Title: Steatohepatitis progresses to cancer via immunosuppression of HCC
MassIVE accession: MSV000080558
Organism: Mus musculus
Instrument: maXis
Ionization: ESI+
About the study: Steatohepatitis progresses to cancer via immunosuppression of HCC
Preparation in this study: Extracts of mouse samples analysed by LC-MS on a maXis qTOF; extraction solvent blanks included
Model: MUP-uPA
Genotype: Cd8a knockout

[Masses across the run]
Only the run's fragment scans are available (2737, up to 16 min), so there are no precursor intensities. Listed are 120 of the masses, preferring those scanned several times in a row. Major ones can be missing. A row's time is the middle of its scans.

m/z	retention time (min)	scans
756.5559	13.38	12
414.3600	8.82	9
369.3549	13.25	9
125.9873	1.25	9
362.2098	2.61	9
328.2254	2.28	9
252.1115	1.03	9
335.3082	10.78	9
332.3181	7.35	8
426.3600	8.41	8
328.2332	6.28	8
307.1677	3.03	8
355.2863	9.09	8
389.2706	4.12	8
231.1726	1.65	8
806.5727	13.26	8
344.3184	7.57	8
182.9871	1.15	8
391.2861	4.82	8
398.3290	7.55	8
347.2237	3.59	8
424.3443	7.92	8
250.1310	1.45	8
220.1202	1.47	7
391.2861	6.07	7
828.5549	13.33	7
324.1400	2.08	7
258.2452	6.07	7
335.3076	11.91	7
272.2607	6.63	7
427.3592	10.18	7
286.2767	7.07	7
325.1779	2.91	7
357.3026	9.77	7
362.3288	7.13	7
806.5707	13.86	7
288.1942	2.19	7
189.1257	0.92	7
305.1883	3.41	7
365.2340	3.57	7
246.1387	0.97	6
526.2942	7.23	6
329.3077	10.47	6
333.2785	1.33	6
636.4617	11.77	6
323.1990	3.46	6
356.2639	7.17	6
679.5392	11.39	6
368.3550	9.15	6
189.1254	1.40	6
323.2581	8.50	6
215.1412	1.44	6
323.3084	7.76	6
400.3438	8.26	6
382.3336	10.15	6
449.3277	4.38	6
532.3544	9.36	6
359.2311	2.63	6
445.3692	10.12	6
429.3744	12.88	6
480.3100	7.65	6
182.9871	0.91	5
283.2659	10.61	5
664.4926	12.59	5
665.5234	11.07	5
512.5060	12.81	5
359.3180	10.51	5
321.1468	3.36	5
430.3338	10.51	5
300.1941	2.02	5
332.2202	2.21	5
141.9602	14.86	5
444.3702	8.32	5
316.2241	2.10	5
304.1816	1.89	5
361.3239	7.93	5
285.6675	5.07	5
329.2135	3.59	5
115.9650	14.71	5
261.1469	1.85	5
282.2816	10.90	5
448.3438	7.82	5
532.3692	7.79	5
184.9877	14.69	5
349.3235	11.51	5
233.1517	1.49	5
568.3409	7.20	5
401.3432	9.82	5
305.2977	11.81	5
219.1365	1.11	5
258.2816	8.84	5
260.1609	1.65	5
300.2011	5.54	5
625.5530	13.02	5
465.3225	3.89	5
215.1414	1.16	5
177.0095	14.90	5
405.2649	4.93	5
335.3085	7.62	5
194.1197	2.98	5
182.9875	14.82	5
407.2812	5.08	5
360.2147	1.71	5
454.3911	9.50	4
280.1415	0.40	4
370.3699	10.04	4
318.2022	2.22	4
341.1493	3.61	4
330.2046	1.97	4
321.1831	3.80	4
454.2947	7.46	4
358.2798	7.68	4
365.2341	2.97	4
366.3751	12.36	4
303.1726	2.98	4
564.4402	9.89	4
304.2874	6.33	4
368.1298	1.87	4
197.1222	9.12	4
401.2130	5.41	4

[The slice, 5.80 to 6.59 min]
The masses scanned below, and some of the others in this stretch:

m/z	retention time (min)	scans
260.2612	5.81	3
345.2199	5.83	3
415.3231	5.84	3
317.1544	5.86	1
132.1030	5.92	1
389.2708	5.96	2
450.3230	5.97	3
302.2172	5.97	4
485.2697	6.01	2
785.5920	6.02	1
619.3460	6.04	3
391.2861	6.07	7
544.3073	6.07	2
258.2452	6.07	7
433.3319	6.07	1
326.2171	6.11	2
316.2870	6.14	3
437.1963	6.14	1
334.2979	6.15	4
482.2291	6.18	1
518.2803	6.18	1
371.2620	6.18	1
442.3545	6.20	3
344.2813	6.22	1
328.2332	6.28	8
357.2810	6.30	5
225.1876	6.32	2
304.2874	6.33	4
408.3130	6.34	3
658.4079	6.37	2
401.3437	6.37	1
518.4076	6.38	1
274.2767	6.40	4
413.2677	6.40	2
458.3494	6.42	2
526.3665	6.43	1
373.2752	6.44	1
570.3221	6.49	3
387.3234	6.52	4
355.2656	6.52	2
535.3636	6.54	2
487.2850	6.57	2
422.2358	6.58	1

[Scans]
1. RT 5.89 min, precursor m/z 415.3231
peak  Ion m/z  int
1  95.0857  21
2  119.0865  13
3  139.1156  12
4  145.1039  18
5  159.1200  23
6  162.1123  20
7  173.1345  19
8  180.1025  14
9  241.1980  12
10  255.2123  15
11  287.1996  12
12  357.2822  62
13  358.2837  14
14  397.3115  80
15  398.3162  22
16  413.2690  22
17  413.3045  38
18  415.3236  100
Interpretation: Composition C27H43O3+; not identified further. Estimated probability 1.00.
Fragment ions: 95.0857 = C7H11+; 119.0865 = C9H11+; 145.1039 = C11H13+; 173.1345 = C13H17+; 241.1980 = C18H25+; 255.2123 = C19H27+; 287.1996 = C19H27O2+; 357.2822 = C24H37O2+ loss of C3H6O; 397.3115 = C27H41O2+ loss of H2O; 415.3236 = C27H43O3+ precursor

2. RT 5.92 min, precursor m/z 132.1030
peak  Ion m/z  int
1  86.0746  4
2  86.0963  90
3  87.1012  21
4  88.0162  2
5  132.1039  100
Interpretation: C6H14NO2+; most likely C6H13NO2 as [M+H]+. No structure assigned. Estimated probability 0.96. Likely class: Carboxylic acids and derivatives.
Chance of each structure for C6H13NO2 [M+H]+: Leucine, CC(C)CC(N)C(=O)O 30%; other 70%
Fragment ions: 86.0963 = C5H12N+ loss of CH2O2; 132.1039 = C6H14NO2+ precursor

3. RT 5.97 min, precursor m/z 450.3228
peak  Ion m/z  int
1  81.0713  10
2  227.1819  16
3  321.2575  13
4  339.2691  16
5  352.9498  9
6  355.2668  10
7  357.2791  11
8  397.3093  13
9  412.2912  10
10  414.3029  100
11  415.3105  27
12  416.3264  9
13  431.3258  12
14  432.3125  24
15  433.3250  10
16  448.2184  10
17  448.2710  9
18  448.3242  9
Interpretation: Composition C26H44NO5+; not identified further. Estimated probability 1.00.
Fragment ions: 81.0713 = C6H9+; 227.1819 = C17H23+; 321.2575 = C24H33+; 339.2691 = C24H35O+; 355.2668 = C24H35O2+; 357.2791 = C24H37O2+ loss of C2H7NO3; 414.3029 = C26H40NO3+ loss of 2 H2O; 432.3125 = C26H42NO4+ loss of H2O

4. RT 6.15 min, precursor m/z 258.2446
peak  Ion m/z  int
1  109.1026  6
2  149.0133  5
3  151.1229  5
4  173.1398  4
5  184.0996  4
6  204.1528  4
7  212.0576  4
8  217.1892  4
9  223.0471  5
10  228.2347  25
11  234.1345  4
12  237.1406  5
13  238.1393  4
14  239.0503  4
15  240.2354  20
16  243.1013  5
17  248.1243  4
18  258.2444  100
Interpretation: Composition C15H32NO2+; not identified further.

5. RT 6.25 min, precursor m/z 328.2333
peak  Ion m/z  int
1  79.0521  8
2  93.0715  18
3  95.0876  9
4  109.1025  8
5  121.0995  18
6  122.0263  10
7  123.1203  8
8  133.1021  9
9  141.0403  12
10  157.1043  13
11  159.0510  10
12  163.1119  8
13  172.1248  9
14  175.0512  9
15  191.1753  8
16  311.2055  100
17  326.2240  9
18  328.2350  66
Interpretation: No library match. No formula scored well. Losses from the precursor: NH3 to 311.2055. Fragments with one fitting formula: 95.0876 C7H11+, 93.0715 C7H9+.

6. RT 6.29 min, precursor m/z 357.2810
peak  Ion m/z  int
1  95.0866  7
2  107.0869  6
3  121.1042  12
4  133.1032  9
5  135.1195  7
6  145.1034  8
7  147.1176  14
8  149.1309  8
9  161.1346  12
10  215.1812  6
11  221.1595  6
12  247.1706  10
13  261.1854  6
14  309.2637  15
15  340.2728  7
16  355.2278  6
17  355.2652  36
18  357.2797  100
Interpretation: Ion formula probably C24H37O2+. Estimated probability 0.83.
Fragment ions: 95.0866 = C7H11+; 107.0869 = C8H11+; 133.1032 = C10H13+; 135.1195 = C10H15+; 145.1034 = C11H13+; 147.1176 = C11H15+; 161.1346 = C12H17+; 215.1812 = C16H23+; 247.1706 = C16H23O2+; 261.1854 = C17H25O2+ loss of C7H12; 309.2637 = C23H33+ loss of CH4O2; 357.2797 = C24H37O2+ precursor

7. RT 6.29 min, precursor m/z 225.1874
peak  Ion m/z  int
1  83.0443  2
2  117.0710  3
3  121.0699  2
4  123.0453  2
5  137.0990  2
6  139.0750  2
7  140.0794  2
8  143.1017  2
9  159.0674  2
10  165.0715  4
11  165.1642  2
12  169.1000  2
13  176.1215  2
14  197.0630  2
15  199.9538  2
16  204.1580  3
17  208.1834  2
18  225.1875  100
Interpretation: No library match. No formula scored well. Fragments with one fitting formula: 137.0990 C9H13O+.

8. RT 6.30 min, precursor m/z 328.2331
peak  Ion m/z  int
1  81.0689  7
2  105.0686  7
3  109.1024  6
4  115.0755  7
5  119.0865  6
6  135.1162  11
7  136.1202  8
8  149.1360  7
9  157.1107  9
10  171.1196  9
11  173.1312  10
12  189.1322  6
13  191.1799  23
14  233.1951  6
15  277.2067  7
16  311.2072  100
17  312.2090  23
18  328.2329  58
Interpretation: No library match. No formula scored well. Losses from the precursor: NH3 to 311.2072.

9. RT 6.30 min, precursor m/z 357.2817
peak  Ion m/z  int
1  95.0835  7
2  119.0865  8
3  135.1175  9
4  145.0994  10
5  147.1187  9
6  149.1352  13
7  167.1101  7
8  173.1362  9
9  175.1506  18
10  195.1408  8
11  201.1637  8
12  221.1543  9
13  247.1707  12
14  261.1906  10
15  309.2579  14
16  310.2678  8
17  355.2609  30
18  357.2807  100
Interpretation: Composition C24H37O2+; not identified further. Estimated probability 0.91.
Fragment ions: 119.0865 = C9H11+; 135.1175 = C10H15+; 147.1187 = C11H15+; 149.1352 = C11H17+; 175.1506 = C13H19+; 195.1408 = C12H19O2+; 201.1637 = C15H21+; 221.1543 = C14H21O2+; 247.1707 = C16H23O2+; 309.2579 = C23H33+ loss of CH4O2; 357.2807 = C24H37O2+ precursor

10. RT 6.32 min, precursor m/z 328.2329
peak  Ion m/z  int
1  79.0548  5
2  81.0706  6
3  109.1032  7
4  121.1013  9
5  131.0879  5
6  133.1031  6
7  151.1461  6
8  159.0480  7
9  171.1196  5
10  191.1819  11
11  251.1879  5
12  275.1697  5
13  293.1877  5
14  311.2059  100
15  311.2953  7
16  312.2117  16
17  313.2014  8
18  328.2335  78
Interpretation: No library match. Formula candidates: C18H34NO2S+ 0.30. Losses from the precursor: NH3 to 311.2059. Fragments with one fitting formula: 109.1032 C8H13+.

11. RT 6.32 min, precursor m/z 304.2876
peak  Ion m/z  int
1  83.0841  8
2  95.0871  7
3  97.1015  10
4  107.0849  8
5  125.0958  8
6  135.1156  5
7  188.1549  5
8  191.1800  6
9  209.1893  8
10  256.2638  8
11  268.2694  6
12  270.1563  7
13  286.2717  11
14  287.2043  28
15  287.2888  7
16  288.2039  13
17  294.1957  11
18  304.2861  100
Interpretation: Ion formula probably C17H38NO3+. This scan alone may not settle the call.

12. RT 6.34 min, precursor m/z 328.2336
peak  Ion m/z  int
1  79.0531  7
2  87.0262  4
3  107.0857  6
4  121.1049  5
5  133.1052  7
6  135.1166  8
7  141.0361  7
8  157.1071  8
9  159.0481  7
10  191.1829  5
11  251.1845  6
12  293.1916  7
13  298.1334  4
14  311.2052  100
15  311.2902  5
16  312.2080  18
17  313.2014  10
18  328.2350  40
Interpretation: Ion formula probably C14H34NO7+. The call may need more than this one scan. Estimated probability 0.62.
Chance of each structure for C14H30O7 [M+NH4]+: CCOCCOCCOCCOCCOCCOCCO 20%; other 80%
Fragment ions: 79.0531 = C6H7+; 107.0857 = C8H11+; 135.1166 = C10H15+; 251.1845 = C12H27O5+ loss of C2H7NO2; 311.2052 = C14H31O7+ loss of NH3; 328.2350 = C14H34NO7+ precursor

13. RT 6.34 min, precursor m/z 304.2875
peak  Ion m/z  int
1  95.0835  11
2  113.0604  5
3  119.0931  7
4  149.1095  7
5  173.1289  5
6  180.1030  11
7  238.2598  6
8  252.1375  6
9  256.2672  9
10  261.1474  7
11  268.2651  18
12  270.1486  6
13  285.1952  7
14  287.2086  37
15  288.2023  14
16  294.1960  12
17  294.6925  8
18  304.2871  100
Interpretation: Ion formula probably C17H38NO3+. This scan alone may not settle the call.

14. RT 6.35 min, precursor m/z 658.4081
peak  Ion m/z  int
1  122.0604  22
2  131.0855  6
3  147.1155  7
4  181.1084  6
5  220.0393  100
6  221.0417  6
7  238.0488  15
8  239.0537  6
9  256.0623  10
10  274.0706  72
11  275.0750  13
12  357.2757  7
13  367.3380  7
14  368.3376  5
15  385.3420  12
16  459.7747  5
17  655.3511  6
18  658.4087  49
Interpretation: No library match. Formula candidates: C36H56N3O8+ 0.13.

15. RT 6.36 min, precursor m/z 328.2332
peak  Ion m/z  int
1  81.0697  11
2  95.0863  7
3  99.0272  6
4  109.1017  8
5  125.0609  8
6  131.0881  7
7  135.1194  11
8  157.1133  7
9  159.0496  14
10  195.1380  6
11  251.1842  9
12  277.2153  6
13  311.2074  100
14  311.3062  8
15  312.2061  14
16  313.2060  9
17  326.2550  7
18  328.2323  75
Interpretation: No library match. Formula candidates: C18H34NO2S+ 0.40. Losses from the precursor: NH3 to 311.2074. Fragments with one fitting formula: 135.1194 C10H15+.

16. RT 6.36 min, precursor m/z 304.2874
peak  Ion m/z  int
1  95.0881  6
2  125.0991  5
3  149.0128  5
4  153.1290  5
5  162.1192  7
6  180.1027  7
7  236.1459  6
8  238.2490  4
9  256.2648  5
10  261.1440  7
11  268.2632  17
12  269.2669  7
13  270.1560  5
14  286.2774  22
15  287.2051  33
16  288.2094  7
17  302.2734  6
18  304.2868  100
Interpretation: Ion formula probably C17H38NO3+. This scan alone may not settle the call.

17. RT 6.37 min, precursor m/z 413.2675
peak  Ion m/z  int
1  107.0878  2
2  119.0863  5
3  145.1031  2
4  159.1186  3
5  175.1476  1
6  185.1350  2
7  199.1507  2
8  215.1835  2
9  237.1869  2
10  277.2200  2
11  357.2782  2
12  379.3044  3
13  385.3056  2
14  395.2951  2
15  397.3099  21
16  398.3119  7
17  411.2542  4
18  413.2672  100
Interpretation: Ion formula probably C24H38NaO4+. This scan alone may not settle the call.

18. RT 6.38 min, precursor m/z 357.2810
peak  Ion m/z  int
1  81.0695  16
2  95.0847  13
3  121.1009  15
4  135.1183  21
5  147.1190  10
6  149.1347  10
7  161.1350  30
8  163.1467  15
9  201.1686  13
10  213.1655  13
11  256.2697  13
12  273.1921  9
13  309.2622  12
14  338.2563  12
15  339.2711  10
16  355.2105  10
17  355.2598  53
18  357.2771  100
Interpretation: Ion formula probably C24H37O2+.

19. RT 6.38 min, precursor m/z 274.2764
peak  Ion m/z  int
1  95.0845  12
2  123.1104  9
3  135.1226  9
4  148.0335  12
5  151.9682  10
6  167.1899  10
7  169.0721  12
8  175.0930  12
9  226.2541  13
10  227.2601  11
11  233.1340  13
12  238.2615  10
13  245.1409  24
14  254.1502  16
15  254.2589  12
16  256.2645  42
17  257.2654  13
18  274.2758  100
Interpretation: Ion formula probably C16H36NO2+.

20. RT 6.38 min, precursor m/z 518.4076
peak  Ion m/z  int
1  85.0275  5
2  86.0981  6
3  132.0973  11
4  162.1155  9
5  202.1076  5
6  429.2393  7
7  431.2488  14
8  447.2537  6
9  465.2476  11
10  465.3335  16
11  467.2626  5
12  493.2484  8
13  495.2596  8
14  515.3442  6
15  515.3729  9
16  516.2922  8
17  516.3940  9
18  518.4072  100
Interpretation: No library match. No formula scored well. Fragments with one fitting formula: 86.0981 C5H12N+. Often a marker: 86.0981 (leucine or isoleucine immonium); isomers are possible.

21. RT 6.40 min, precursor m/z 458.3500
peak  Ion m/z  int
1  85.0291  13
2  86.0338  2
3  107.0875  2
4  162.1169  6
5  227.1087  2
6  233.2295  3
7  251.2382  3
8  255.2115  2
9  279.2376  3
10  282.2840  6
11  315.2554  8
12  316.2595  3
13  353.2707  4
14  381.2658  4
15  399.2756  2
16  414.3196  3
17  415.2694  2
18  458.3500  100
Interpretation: Ion formula probably C25H48NO6+. This scan alone may not settle the call. Estimated probability 0.68.
Fragment ions: 85.0291 = C4H5O2+; 107.0875 = C8H11+; 227.1087 = C15H15O2+; 233.2295 = C17H29+; 251.2382 = C17H31O+; 282.2840 = C18H36NO+; 315.2554 = C18H35O4+; 353.2707 = C21H37O4+; 381.2658 = C22H37O5+; 399.2756 = C22H39O6+ loss of C3H9N; 414.3196 = C23H44NO5+ loss of C2H4O; 458.3500 = C25H48NO6+ precursor

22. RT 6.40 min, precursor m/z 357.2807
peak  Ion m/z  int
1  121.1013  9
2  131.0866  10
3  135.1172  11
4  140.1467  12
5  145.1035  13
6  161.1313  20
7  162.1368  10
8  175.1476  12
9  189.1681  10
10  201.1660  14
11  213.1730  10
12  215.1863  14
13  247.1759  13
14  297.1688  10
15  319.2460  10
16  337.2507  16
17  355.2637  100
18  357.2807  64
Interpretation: Ion formula probably C24H37O2+.

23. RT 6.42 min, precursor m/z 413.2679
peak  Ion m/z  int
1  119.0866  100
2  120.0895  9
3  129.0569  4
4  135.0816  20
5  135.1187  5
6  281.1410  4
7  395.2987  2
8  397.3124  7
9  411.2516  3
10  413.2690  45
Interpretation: [M+Na]+ of C24H38O4; a weak lead is 7alpha-hydroxy-3-oxo-5beta-cholan-24-oate, CC(CCC(=O)O)C1CCC2C3C(O)CC4CC(=O)CCC4(C)C3CCC12C or something close to it. Estimated probability 0.54.
Chance of each structure for C24H38O4 [M+Na]+: 7alpha-hydroxy-3-oxo-5beta-cholan-24-oate, CC(CCC(=O)O)C1CCC2C3C(O)CC4CC(=O)CCC4(C)C3CCC12C 25%; CC(CCC(=O)O)C1CCC2C3CC(=O)C4CC(O)CCC4(C)C3CCC12C 17%; Apocholic acid, CC(CCC(=O)O)C1CCC2=C3CCC4CC(O)CCC4(C)C3CC(O)C21C 13%; 3beta-Hydroxy-11-oxo-5beta-cholan-24-oic Acid, CC(CCC(=O)O)C1CCC2C3CCC4CC(O)CCC4(C)C3C(=O)CC12C 7%; other 38%
Fragment ions: 119.0866 = C9H11+; 135.0816 = C9H11O+; 135.1187 = C10H15+; 413.2690 = C24H38NaO4+ precursor

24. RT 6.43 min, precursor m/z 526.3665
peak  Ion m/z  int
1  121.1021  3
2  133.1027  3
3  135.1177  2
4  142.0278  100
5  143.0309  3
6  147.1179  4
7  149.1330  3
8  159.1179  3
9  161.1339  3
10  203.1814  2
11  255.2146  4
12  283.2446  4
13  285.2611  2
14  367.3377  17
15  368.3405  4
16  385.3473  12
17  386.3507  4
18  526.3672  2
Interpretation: Ion formula probably C29H53NO5P+. This scan alone may not settle the call. Estimated probability 0.66.
Chance of each structure for C29H49O5P [M+NH4]+: COP(=O)(O)C(=O)OC1CCC2(C)C(=CCC3C2CCC2(C)C(C(C)CCCC(C)C)CCC32)C1 13%; other 87%
Fragment ions: 142.0278 = C2H9NO4P+; 147.1179 = C11H15+; 367.3377 = C27H43+; 385.3473 = C27H45O+; 526.3672 = C29H53NO5P+ precursor

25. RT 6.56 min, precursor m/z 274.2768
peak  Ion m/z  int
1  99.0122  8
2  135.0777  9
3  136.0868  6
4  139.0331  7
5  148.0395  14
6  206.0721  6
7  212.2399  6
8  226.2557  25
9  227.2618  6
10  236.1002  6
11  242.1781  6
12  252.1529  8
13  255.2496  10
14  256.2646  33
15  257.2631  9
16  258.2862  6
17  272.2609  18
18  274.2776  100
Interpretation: Ion formula probably C16H36NO2+.

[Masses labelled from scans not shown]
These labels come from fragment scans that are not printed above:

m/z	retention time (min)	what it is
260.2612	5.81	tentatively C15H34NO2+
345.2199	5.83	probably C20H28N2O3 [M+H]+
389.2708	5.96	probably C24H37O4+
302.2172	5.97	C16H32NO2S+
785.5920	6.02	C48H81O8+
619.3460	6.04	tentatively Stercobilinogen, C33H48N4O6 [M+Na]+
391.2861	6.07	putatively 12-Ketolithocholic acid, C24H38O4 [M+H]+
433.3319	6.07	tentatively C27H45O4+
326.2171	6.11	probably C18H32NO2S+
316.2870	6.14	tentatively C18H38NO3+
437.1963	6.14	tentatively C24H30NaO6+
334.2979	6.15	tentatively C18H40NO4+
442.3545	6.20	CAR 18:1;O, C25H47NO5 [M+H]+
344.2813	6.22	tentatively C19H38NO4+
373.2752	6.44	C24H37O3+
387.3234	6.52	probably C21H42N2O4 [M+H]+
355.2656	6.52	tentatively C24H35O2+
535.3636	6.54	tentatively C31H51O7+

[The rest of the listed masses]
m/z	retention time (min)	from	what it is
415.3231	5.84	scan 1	C27H43O3+
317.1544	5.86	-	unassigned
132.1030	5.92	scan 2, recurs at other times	probably C6H13NO2 [M+H]+ (perhaps background, or a peak's tail)
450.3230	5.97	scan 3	C26H44NO5+
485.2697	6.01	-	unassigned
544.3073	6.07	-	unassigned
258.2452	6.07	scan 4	probably C15H32NO2+
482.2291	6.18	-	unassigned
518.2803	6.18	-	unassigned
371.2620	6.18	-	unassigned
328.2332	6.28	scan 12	tentatively C14H34NO7+
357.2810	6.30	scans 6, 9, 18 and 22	tentatively C24H37O2+
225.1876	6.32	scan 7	unassigned
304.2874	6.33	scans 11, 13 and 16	tentatively C17H38NO3+
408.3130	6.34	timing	probably [M+NH4]+ of the molecule that gives 413.2677 (tentatively 7alpha-hydroxy-3-oxo-5beta-cholan-24-oate or an isomer)
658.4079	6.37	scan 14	unassigned
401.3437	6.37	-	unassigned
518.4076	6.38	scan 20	unassigned
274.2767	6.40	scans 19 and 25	tentatively C16H36NO2+
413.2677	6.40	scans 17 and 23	tentatively 7alpha-hydroxy-3-oxo-5beta-cholan-24-oate or an isomer, C24H38O4 [M+Na]+
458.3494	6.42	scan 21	tentatively C25H48NO6+
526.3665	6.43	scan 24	tentatively C29H53NO5P+
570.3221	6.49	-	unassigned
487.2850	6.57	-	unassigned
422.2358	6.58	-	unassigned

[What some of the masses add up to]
- At 6.40 min, 2 masses probably come from one molecule, tentatively 7alpha-hydroxy-3-oxo-5beta-cholan-24-oate or an isomer (C24H38O4): 413.2677 [M+Na]+ and 408.3130 [M+NH4]+.